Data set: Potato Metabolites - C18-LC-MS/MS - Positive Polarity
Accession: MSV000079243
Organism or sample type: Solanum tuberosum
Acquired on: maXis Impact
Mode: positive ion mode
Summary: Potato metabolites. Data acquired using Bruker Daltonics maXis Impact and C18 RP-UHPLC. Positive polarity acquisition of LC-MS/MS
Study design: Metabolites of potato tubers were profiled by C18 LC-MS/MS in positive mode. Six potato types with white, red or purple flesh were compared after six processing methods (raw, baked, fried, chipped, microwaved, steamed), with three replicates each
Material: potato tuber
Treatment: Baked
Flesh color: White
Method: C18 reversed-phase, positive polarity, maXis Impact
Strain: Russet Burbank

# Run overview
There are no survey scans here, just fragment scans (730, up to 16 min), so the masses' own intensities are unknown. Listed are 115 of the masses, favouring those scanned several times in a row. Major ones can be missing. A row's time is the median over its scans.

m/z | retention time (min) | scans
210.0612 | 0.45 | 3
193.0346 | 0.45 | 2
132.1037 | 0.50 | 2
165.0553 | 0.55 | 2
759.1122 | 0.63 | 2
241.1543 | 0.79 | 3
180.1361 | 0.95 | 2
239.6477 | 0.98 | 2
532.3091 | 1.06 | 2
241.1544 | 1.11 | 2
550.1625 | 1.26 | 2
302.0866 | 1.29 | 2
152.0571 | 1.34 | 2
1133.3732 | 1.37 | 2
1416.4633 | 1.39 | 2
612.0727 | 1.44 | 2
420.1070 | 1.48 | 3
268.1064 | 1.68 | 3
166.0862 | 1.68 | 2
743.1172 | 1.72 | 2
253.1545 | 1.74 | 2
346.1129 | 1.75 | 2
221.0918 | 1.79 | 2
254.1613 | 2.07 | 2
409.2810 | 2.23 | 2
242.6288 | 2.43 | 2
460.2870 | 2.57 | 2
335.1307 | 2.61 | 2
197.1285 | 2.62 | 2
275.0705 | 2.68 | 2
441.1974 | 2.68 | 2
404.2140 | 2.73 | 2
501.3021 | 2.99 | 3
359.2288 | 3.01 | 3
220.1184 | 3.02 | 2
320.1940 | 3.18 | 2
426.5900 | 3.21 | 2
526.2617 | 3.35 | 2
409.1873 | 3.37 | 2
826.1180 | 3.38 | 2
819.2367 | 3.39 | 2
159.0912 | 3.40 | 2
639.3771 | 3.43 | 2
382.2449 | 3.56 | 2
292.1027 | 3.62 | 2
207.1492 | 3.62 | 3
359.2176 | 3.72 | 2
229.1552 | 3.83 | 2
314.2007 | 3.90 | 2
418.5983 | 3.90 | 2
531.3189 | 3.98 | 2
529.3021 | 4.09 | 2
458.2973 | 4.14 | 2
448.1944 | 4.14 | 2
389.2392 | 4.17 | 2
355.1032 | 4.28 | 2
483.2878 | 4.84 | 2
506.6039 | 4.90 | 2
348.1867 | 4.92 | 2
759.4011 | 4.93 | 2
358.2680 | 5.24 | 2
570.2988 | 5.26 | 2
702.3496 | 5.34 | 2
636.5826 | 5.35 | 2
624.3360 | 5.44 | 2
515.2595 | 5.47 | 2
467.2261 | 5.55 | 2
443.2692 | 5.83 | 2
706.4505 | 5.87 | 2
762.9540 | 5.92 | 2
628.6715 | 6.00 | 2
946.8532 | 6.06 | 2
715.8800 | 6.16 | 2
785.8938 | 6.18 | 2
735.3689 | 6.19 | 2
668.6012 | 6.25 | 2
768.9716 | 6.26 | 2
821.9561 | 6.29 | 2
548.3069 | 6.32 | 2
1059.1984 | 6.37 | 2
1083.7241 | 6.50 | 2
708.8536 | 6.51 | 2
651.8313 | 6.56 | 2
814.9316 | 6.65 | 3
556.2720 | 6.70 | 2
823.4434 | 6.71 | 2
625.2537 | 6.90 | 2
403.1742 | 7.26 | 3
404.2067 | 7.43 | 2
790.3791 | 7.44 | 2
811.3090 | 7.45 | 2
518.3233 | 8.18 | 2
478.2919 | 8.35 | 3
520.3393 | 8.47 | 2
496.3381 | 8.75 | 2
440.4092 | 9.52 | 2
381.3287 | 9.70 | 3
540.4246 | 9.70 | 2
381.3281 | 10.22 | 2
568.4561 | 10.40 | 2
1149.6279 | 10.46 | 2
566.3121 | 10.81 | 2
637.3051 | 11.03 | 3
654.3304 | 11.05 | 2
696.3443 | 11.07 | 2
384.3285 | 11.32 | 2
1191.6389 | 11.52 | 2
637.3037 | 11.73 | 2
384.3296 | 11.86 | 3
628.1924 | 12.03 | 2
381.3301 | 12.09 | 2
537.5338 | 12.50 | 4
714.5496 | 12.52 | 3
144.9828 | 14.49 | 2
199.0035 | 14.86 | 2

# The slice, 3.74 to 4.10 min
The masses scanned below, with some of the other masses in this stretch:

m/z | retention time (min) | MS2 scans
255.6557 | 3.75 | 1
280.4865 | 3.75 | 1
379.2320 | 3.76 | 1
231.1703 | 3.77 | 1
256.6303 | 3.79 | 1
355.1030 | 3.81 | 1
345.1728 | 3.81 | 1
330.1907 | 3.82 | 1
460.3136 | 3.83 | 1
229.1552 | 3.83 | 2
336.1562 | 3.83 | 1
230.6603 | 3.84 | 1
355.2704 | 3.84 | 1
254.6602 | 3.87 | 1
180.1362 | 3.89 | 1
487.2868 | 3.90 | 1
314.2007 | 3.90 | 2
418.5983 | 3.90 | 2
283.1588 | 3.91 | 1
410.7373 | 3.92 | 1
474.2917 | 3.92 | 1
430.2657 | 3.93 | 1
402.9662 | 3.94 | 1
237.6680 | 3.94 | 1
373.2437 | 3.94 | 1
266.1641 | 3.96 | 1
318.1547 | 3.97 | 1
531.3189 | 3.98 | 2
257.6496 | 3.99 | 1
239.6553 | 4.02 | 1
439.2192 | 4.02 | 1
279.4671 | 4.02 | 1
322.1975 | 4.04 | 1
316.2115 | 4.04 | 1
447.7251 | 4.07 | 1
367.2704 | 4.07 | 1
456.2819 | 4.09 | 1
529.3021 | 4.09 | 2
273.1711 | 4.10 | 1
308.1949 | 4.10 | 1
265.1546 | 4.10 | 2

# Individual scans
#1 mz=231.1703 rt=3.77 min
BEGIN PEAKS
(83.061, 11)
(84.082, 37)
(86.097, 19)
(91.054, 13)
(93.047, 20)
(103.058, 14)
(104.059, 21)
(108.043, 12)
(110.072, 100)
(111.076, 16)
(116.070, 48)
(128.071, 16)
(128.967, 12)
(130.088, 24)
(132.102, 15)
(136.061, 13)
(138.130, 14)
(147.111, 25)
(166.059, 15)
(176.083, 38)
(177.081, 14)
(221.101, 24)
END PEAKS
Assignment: Ion C11H23N2O3+, likely [M+H]+ of C11H22N2O3; structure open. A better scan would help confirm this. Estimated probability 0.75.
Assigned peaks: 132.102 C6H14NO2+ (C5H9NO lost); 130.088 C6H12NO2+ (C5H11NO lost); 128.071 C6H10NO2+ (C5H13NO lost); 116.070 C5H10NO2+ (C6H13NO lost); 108.043 C6H6NO+; 91.054 C7H7+; 86.097 C5H12N+ (C6H11NO3 lost); 84.082 C5H10N+ (C6H13NO3 lost); 83.061 C4H7N2+ (C7H16O3 lost)

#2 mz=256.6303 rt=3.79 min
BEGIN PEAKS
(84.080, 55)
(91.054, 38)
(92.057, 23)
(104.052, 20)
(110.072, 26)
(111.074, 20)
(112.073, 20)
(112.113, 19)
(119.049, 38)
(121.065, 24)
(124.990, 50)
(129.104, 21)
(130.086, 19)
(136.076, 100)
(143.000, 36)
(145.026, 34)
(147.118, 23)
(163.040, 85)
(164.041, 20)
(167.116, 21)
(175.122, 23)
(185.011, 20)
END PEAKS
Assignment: No confident match or formula.

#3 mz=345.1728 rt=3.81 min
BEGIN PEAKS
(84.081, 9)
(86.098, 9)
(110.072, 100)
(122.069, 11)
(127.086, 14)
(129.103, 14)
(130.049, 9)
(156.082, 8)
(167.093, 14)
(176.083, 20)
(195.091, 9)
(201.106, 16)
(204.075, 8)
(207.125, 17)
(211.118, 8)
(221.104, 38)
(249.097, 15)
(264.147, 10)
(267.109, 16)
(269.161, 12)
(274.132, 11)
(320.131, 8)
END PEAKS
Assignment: Fragments with one fitting formula: 156.082 C11H10N+, 86.098 C5H12N+, 84.081 C5H10N+.

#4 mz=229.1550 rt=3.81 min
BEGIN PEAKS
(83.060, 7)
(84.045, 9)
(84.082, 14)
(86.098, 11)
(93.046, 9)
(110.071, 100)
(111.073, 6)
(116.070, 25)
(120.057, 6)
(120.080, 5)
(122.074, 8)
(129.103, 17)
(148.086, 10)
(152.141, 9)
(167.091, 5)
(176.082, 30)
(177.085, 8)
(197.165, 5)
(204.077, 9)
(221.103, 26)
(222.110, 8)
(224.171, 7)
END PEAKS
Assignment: Ion C11H21N2O3+, likely [M+H]+ of C11H20N2O3; structure open. A better scan would help confirm this. Estimated probability 0.79.
Assigned peaks: 116.070 C5H10NO2+ (C6H11NO lost); 93.046 C5H5N2+; 84.082 C5H10N+ (C6H11NO3 lost); 84.045 C4H6NO+ (C7H15NO2 lost); 83.060 C4H7N2+ (C7H14O3 lost)

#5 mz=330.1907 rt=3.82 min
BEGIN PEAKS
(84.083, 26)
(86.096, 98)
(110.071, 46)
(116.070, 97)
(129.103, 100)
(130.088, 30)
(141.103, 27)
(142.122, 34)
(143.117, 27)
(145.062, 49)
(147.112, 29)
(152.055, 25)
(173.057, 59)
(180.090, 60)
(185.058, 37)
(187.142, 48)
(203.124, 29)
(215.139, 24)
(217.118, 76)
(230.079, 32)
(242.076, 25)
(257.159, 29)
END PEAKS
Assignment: Fragments with one fitting formula: 147.112 C6H15N2O2+, 141.103 C7H13N2O+, 116.070 C5H10NO2+, 86.096 C5H12N+. Possible markers: 86.096 (leucine or isoleucine immonium).

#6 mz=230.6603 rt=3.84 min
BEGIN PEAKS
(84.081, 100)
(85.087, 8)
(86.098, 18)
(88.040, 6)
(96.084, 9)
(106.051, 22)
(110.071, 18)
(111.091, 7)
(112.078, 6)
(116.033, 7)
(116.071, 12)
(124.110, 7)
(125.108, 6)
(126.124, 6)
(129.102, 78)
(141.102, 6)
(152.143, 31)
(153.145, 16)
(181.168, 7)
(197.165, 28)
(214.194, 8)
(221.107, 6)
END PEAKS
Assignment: No annotation.

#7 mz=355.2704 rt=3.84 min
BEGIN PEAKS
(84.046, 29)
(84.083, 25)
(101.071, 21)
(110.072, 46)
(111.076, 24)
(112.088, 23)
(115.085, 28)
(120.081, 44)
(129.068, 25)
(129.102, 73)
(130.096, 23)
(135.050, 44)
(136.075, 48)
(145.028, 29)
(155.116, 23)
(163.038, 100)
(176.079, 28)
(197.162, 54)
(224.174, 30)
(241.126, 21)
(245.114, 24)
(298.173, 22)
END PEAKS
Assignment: Fragments with one fitting formula: 115.085 C5H11N2O+, 101.071 C4H9N2O+.

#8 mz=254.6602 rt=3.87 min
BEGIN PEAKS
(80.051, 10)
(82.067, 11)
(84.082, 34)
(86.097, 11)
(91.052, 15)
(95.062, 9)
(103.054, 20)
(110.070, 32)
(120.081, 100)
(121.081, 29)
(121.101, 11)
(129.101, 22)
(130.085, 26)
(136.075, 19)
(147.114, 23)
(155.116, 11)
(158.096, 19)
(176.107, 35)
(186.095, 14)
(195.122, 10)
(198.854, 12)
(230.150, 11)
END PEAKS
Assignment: No annotation.

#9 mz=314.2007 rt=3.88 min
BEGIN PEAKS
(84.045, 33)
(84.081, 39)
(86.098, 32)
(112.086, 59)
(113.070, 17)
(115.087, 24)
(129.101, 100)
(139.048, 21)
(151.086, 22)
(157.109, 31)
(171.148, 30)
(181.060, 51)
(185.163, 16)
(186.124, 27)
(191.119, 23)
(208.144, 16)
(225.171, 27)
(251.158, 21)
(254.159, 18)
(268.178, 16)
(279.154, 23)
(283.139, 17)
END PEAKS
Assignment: Fragments with one fitting formula: 115.087 C5H11N2O+, 86.098 C5H12N+, 84.081 C5H10N+, 84.045 C4H6NO+. Possible markers: 86.098 (leucine or isoleucine immonium), 84.081 (lysine or pipecolate immonium), 84.045 (glutamate or glutamine fragment).

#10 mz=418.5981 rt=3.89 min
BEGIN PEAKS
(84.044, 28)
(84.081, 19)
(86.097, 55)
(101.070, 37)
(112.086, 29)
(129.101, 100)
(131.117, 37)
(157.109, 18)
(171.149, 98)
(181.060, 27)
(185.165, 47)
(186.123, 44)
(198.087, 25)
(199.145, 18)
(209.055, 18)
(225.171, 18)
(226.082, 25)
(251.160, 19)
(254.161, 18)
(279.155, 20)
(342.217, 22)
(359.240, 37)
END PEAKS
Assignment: Fragments with one fitting formula: 101.070 C4H9N2O+, 86.097 C5H12N+, 84.081 C5H10N+, 84.044 C4H6NO+. Possible markers: 86.097 (leucine or isoleucine immonium), 84.081 (lysine or pipecolate immonium), 84.044 (glutamate or glutamine fragment).

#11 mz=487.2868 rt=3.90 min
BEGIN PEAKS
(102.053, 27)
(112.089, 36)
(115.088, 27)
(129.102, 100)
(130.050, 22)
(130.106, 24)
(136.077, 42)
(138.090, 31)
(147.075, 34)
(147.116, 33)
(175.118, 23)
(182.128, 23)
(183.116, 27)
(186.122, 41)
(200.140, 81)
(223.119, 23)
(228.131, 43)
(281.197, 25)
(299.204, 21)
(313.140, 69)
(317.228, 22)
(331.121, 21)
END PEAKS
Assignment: Ion C21H39N6O7+, likely [M+H]+ of C21H38N6O7; structure open. A better scan would help confirm this. Estimated probability 0.86.
Assigned peaks: 317.228 C13H29N6O3+ (C8H10O4 lost); 313.140 C14H21N2O6+ (C7H18N4O lost); 299.204 C9H27N6O5+ (C12H12O2 lost); 228.131 C5H18N5O5+; 200.140 C9H18N3O2+; 183.116 C14H15+; 182.128 C9H16N3O+; 175.118 C6H15N4O2+; 130.050 C5H8NO3+

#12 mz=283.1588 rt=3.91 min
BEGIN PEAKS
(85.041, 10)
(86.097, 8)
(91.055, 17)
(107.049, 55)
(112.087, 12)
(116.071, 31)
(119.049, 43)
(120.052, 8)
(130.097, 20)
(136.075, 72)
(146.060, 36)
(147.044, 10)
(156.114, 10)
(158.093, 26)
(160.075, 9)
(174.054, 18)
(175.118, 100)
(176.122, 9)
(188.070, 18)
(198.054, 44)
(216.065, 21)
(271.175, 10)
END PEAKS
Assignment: Fragments with one fitting formula: 116.071 C5H10NO2+, 91.055 C7H7+, 86.097 C5H12N+, 85.041 C3H5N2O+. Possible markers: 91.055 (benzyl or tropylium).

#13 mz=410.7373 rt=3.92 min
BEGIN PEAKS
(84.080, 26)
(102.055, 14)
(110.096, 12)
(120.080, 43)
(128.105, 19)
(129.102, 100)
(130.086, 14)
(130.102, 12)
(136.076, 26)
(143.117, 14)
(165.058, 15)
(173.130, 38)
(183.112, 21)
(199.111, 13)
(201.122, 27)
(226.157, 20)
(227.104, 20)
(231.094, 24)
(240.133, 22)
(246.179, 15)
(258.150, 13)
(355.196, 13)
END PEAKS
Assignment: Fragments with one fitting formula: 102.055 C4H8NO2+, 84.080 C5H10N+. Possible markers: 84.080 (lysine or pipecolate immonium).

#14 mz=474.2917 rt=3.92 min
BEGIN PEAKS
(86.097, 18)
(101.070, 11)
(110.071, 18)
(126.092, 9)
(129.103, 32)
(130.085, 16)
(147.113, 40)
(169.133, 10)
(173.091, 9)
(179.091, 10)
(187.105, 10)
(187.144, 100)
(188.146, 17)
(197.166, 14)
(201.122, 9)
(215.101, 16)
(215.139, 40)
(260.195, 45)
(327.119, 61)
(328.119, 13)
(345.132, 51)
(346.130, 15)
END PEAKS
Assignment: Ion C21H40N5O7+, likely [M+H]+ of C21H39N5O7; structure open. A better scan would help confirm this. Estimated probability 0.91.
Assigned peaks: 260.195 C12H26N3O3+; 215.139 C10H19N2O3+; 215.101 C4H15N4O6+; 197.166 C11H21N2O+; 187.144 C9H19N2O2+; 179.091 C7H15O5+; 169.133 C9H17N2O+; 147.113 C6H15N2O2+; 126.092 C7H12NO+; 110.071 C5H8N3+; 86.097 C5H12N+
Ranked candidates for C21H39N5O7 [M+H]+: CC(=O)NC(C)C(=O)NC(C(=O)NC(CC(C)C)C(=O)NC(CCCCN)C(=O)O)C(C)O (in silico) (12%); other (88%)

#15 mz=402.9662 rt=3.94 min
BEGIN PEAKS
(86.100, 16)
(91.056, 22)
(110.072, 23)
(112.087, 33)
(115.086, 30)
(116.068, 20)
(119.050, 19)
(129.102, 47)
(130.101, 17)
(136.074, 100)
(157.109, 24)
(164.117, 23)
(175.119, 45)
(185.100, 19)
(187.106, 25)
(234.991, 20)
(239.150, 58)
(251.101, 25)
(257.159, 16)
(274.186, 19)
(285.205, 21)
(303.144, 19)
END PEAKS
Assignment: Fragments with one fitting formula: 115.086 C5H11N2O+.

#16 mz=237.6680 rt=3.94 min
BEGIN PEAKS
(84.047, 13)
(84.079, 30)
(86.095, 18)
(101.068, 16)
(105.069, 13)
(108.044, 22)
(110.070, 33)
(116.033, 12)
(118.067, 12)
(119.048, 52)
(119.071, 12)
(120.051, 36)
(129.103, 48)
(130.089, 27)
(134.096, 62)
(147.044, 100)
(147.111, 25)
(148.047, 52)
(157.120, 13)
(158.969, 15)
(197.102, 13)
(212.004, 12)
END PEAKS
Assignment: No annotation.

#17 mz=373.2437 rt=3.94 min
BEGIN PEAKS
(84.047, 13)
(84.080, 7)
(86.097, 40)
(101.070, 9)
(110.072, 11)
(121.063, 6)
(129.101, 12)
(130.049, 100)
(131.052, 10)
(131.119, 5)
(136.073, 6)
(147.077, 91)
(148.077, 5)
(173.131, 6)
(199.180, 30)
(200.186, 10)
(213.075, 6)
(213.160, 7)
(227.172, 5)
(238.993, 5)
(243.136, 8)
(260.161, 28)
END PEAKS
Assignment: Ion C17H33N4O5+, likely [M+H]+ of C17H32N4O5; structure open. Estimated probability 0.95. Likely class: Polypeptides.
Assigned peaks: 260.161 C11H22N3O4+ (C6H11NO lost); 243.136 C11H19N2O4+ (C6H14N2O lost); 213.160 C11H21N2O2+ (C6H12N2O3 lost); 213.075 C10H13O5+ (C7H20N4 lost); 199.180 C11H23N2O+ (C6H10N2O4 lost); 148.077 C9H10NO+; 147.077 C5H11N2O3+; 131.119 C6H15N2O+; 130.049 C5H8NO3+; 110.072 C5H8N3+; 101.070 C4H9N2O+; 86.097 C5H12N+; 84.080 C5H10N+
Ranked candidates for C17H32N4O5 [M+H]+: Leu-Leu-Gln, CC(C)CC(N)C(=O)NC(CC(C)C)C(=O)NC(CCC(N)=O)C(=O)O (12%); Ile-Ile-Gln, CCC(C)C(N)C(=O)NC(C(=O)NC(CCC(N)=O)C(=O)O)C(C)CC (9%); Leu-Ile-Gln, CCC(C)C(NC(=O)C(N)CC(C)C)C(=O)NC(CCC(N)=O)C(=O)O (8%); Ile-Leu-Gln, CCC(C)C(N)C(=O)NC(CC(C)C)C(=O)NC(CCC(N)=O)C(=O)O (7%); other (64%)

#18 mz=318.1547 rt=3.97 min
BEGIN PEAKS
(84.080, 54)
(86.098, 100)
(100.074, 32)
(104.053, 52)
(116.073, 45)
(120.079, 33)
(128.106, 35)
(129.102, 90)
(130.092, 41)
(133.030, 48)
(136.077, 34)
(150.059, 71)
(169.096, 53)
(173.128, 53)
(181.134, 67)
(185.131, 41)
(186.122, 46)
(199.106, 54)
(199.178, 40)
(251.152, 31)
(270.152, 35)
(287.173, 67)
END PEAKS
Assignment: Composition C14H24NO7+; not identified further. A better scan would help confirm this. Much of the strong signal is not assigned to this ion.

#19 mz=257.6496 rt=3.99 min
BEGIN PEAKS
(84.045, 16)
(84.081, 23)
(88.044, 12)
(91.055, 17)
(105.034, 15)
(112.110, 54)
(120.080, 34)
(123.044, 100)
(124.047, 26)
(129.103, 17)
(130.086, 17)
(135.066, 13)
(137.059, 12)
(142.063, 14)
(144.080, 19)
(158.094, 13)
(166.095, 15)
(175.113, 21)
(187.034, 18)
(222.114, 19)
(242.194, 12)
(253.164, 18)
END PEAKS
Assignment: Unknown.

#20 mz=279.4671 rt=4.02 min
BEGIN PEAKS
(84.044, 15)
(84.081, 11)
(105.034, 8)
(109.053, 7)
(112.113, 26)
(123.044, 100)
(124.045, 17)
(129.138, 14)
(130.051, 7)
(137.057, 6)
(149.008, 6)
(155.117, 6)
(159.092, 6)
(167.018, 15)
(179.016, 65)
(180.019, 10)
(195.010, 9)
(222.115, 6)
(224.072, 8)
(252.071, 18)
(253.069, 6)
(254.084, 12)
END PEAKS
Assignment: Unassigned.

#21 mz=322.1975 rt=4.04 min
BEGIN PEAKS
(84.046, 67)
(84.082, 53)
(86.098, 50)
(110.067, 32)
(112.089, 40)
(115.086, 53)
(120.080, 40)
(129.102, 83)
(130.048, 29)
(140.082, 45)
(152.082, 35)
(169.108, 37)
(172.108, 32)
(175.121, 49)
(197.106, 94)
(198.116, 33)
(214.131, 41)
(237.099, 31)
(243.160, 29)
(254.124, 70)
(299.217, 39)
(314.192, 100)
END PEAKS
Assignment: Fragments with one fitting formula: 115.086 C5H11N2O+, 84.082 C5H10N+. Possible markers: 84.082 (lysine or pipecolate immonium).

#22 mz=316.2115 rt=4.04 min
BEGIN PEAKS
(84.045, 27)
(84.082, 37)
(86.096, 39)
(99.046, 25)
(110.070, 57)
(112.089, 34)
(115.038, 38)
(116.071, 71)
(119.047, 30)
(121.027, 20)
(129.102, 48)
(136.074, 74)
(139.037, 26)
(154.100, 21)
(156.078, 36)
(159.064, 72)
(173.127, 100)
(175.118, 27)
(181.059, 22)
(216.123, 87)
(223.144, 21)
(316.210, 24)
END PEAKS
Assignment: Ion C16H30NO5+, likely [M+H]+ of C16H29NO5; structure open.

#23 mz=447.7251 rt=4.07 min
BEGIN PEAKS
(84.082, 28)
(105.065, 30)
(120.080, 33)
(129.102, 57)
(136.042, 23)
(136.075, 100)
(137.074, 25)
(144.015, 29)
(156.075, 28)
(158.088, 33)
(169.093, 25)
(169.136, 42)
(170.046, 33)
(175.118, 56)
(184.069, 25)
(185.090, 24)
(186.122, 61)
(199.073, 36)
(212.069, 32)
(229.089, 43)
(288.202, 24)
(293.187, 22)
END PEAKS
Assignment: Fragments with one fitting formula: 105.065 C3H9N2O2+, 84.082 C5H10N+. Possible markers: 84.082 (lysine or pipecolate immonium).

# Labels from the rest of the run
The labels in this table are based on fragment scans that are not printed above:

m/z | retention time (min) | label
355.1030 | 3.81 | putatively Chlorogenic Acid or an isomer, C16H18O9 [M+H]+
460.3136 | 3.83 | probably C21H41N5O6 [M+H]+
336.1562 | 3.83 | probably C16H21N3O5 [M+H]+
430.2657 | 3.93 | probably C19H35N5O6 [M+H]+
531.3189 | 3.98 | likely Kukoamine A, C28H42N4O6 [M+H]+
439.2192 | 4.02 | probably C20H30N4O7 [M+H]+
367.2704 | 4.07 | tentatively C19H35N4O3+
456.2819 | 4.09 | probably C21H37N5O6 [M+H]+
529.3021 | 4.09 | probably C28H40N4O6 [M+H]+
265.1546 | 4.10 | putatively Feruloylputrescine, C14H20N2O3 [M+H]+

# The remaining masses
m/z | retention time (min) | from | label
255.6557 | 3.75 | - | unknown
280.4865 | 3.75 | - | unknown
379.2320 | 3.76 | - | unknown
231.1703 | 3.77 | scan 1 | probably C11H22N2O3 [M+H]+
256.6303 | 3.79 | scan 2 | unknown
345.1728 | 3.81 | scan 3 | unknown
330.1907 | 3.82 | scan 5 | unknown
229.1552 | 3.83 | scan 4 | probably C11H20N2O3 [M+H]+
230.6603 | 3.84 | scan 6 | unknown
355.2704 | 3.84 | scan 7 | unknown
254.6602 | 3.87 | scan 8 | unknown
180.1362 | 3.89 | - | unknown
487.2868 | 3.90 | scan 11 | probably C21H38N6O7 [M+H]+
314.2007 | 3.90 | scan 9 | unknown
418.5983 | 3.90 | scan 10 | unknown
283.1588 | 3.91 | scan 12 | unknown
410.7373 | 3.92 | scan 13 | unknown
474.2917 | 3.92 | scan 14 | probably C21H39N5O7 [M+H]+
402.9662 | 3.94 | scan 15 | unknown
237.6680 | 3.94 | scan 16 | unknown
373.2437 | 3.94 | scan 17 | probably C17H32N4O5 [M+H]+
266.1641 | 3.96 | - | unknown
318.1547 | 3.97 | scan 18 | probably C14H24NO7+ (the spectrum may be mixed)
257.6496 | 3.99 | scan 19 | unknown
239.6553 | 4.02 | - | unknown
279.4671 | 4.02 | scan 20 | unknown
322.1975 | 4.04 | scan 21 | unknown
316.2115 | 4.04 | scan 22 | probably C16H29NO5 [M+H]+
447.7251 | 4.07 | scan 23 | unknown
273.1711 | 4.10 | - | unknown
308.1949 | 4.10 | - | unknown